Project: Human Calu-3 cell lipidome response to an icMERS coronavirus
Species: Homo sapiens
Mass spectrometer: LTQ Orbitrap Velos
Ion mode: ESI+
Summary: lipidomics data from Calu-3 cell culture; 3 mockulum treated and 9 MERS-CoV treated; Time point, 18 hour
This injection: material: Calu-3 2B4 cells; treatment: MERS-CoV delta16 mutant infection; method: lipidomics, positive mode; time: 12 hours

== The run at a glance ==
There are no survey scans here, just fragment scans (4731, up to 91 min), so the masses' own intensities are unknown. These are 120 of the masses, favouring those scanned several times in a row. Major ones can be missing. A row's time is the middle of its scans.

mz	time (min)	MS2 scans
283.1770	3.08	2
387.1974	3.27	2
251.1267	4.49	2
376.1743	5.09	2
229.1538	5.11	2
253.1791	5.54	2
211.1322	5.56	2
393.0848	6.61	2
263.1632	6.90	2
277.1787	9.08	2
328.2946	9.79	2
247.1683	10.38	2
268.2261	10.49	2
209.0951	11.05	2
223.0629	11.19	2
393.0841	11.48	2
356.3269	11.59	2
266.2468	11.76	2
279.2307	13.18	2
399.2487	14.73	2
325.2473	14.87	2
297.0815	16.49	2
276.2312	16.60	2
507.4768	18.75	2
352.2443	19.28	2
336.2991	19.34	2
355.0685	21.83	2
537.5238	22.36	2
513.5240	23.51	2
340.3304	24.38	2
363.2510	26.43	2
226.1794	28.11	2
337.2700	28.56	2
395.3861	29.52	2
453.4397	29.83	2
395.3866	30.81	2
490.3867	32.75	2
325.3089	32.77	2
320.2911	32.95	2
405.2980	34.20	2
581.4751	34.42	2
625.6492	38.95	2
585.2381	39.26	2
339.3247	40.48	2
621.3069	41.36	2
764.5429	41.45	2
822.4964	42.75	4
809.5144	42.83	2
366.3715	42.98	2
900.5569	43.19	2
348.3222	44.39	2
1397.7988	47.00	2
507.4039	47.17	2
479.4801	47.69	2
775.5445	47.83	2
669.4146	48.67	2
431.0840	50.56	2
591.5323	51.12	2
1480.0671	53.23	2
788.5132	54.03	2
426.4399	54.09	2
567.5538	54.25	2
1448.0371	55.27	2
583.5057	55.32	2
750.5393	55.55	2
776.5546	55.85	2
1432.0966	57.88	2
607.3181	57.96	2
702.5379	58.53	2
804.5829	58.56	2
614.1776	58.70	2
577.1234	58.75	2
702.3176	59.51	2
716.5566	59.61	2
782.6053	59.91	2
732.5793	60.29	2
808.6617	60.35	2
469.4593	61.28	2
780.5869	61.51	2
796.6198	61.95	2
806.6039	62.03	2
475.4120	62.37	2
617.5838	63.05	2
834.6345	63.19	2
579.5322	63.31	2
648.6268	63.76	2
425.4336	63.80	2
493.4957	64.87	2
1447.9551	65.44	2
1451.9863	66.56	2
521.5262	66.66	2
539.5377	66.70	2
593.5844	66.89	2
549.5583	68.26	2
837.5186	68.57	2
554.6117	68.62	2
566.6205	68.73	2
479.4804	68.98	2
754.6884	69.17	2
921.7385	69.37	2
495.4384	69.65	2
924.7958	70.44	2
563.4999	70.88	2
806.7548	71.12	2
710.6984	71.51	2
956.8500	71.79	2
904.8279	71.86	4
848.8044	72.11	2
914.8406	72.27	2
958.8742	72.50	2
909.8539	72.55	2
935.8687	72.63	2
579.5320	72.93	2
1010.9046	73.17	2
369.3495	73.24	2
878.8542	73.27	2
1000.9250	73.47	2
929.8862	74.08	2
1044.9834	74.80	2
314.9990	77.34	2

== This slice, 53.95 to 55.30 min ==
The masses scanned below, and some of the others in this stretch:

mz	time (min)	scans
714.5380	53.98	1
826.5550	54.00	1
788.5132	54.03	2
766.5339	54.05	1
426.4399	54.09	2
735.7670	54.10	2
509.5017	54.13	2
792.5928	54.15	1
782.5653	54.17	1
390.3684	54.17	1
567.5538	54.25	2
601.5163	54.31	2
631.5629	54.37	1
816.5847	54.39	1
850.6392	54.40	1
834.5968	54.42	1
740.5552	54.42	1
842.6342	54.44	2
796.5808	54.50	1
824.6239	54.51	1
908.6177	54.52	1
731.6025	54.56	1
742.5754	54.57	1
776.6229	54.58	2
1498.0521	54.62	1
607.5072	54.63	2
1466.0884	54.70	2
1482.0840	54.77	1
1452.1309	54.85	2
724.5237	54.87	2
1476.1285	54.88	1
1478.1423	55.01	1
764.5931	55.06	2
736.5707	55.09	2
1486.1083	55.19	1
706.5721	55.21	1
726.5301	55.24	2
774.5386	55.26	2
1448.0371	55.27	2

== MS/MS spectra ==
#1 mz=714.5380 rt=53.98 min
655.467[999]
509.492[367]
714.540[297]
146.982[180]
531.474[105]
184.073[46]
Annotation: Likely the lipid PC O-30:0 (C38H78NO7P, [M+Na]+). Confidence 0.89.
Peaks: 714.540 C38H78NNaO7P+ (precursor); 655.467 C35H69NaO7P+; 531.474 C33H64NaO3+; 509.492 C33H65O3+; 146.982 C2H5NaO4P+

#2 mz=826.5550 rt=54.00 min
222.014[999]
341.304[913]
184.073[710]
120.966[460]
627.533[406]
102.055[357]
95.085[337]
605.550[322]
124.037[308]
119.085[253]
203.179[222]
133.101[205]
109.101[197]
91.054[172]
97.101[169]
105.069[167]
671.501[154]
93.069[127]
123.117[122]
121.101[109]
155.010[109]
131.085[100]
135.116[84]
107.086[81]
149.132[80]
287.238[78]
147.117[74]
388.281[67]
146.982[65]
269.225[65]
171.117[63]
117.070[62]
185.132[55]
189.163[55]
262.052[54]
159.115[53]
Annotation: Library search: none. No confident formula. Small ions: 171.117 C13H15+, 149.132 C11H17+, 147.117 C11H15+, 135.116 C10H15+, 133.101 C10H13+, 131.085 C10H11+, 123.117 C9H15+, 121.101 C9H13+, 119.085 C9H11+, 117.070 C9H9+, 109.101 C8H13+, 107.086 C8H11+, 105.069 C8H9+, 102.055 C4H8NO2+, 97.101 C7H13+, 95.085 C7H11+, 93.069 C7H9+, 91.054 C7H7+. Often a marker: 91.054 (benzyl or tropylium); isomers are possible.

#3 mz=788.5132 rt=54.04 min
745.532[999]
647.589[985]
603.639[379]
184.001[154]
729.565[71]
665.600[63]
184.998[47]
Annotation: Tentative composition C43H76NNaO8P+. A better scan would help confirm this. Some main peaks are unassigned, so the spectrum may be mixed.

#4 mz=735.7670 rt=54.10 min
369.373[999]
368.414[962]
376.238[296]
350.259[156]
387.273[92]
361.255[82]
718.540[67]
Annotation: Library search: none. Formula candidates: C48H99N2O2+ 0.26.

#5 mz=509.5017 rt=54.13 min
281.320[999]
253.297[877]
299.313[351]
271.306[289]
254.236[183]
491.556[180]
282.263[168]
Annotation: The ion is C32H65N2O2+. A better scan would help confirm this. Some main peaks are unassigned, so the spectrum may be mixed.

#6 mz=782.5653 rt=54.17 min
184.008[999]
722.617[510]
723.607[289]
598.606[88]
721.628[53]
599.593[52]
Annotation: Tentative composition C44H81NO8P+.

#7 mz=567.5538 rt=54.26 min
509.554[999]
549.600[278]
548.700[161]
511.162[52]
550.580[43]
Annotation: Likely inorganic or metal-containing ion. A better scan would help confirm this. Confidence 0.78.

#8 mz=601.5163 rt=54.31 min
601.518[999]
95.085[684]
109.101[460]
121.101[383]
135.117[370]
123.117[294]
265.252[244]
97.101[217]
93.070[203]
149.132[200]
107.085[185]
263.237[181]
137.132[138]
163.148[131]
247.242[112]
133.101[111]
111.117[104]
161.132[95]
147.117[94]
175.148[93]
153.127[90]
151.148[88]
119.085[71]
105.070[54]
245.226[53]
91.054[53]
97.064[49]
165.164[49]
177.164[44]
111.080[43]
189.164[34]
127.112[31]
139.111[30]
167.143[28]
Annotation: Tentative composition C39H69O4+. Confidence 0.85.
Peaks: 601.518 C39H69O4+ (precursor); 265.252 C18H33O+; 263.237 C18H31O+; 247.242 C18H31+; 245.226 C18H29+; 189.164 C14H21+; 177.164 C13H21+; 175.148 C13H19+; 167.143 C11H19O+; 165.164 C12H21+; 163.148 C12H19+; 161.132 C12H17+; 153.127 C10H17O+; 151.148 C11H19+; 149.132 C11H17+; 147.117 C11H15+; 139.111 C9H15O+; 137.132 C10H17+; 135.117 C10H15+; 133.101 C10H13+; 127.112 C8H15O+; 123.117 C9H15+; 121.101 C9H13+; 119.085 C9H11+; 111.117 C8H15+; 111.080 C7H11O+; 109.101 C8H13+; 107.085 C8H11+; 105.070 C8H9+; 97.101 C7H13+; 97.064 C6H9O+; 95.085 C7H11+; 93.070 C7H9+; 91.054 C7H7+

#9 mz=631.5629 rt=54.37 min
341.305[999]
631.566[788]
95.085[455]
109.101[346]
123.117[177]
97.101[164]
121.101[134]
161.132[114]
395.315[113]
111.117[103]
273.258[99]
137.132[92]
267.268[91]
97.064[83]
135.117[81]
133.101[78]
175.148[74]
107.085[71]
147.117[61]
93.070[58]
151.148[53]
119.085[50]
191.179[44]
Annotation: C41H75O4+; most likely C41H76O5 as [M+H-H2O]+. No structure assigned. Confidence 0.91.
Peaks: 631.566 C41H75O4+ (precursor); 395.315 C24H43O4+; 341.305 C21H41O3+; 273.258 C20H33+; 267.268 C18H35O+; 191.179 C14H23+; 175.148 C13H19+; 161.132 C12H17+; 151.148 C11H19+; 147.117 C11H15+; 137.132 C10H17+; 135.117 C10H15+; 133.101 C10H13+; 123.117 C9H15+; 121.101 C9H13+; 119.085 C9H11+; 111.117 C8H15+; 109.101 C8H13+; 107.085 C8H11+; 97.101 C7H13+; 97.064 C6H9O+; 95.085 C7H11+; 93.070 C7H9+

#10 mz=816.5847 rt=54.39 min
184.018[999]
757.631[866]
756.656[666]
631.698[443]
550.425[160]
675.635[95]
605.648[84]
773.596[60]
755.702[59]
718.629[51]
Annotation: Tentative composition C46H84NNaO7P+. This ion alone may not settle the call. Some main peaks are unassigned, so the spectrum may be mixed.

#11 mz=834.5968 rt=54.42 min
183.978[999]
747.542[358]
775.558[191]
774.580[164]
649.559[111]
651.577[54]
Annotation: Tentative composition C48H85NO8P+. A better scan would help confirm this. Confidence 0.69.
Peaks: 774.580 C46H81NO6P+

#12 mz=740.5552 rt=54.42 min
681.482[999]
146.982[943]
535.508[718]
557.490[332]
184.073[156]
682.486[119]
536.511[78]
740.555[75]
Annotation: Tentatively the lipid PC O-32:1 (C40H80NO7P, [M+Na]+). Confidence 0.54.
Peaks: 740.555 C40H80NNaO7P+ (precursor); 681.482 C37H71NaO7P+; 557.490 C35H66NaO3+; 146.982 C2H5NaO4P+

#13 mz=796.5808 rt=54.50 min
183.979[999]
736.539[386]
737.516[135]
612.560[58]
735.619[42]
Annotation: Tentative composition C45H83NO8P+.
Peaks: 736.539 C43H77O7P+•

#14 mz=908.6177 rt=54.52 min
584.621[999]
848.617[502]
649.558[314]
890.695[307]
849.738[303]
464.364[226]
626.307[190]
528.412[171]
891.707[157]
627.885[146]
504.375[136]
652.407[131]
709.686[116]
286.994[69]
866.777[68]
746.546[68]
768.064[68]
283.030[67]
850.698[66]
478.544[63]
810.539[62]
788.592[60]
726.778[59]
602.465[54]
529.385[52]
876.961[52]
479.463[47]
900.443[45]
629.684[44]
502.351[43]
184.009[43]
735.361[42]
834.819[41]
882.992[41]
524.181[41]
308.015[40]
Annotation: Tentative composition C47H91NO13P+. A better scan would help confirm this.

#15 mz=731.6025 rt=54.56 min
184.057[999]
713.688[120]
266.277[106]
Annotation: The ion is C41H84N2O6P+. A better scan would help confirm this. Some main peaks are unassigned, so the spectrum may be mixed.

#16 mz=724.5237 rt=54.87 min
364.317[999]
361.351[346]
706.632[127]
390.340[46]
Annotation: The ion is C41H75NO7P+. A better scan would help confirm this. Some main peaks are unassigned, so the spectrum may be mixed.

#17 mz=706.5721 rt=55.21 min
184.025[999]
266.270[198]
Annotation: Tentative composition C39H81NO7P+. A better scan would help confirm this.

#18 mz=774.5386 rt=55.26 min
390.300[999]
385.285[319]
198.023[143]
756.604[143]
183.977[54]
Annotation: Tentative composition C45H77NO7P+. A better scan would help confirm this. Confidence 0.89.
Peaks: 390.300 C24H40NO3+; 385.285 C22H42O3P+

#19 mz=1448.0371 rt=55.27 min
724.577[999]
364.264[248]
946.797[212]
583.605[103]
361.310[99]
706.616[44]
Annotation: Tentative composition C82H149N2O14P2+. This ion alone may not settle the call. Some main peaks are unassigned, so the spectrum may be mixed.

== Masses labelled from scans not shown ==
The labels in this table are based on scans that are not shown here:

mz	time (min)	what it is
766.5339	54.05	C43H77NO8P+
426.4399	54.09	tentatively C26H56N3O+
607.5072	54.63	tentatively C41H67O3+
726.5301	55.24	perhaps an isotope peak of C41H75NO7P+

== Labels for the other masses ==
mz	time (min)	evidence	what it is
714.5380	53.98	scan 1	likely PC O-30:0, C38H78NO7P [M+Na]+
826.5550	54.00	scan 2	unknown
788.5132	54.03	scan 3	tentatively C43H76NNaO8P+ (the spectrum may be mixed)
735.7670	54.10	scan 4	unknown
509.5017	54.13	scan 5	probably C32H65N2O2+ (the spectrum may be mixed)
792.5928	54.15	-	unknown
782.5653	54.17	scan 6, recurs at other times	tentatively C44H81NO8P+ (perhaps background, or a peak's tail)
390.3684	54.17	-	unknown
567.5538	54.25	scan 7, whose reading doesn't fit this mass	unknown
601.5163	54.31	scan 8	tentatively C39H69O4+
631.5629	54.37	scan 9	probably C41H76O5 [M+H-H2O]+
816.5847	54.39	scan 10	tentatively C46H84NNaO7P+ (the spectrum may be mixed)
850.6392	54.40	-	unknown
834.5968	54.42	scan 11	tentatively C48H85NO8P+
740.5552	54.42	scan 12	tentatively PC O-32:1, C40H80NO7P [M+Na]+
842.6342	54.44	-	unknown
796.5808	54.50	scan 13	tentatively C45H83NO8P+
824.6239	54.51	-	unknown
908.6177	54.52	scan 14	tentatively C47H91NO13P+
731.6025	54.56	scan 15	probably C41H84N2O6P+ (the spectrum may be mixed)
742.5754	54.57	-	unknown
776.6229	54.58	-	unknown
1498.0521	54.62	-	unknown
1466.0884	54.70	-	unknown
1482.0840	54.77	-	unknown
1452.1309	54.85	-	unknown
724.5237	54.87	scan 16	probably C41H75NO7P+ (the spectrum may be mixed)
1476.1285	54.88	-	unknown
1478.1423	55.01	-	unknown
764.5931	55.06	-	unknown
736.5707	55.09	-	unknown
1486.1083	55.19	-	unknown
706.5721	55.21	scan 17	tentatively C39H81NO7P+
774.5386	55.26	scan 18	tentatively C45H77NO7P+
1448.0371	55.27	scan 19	tentatively C82H149N2O14P2+ (the spectrum may be mixed)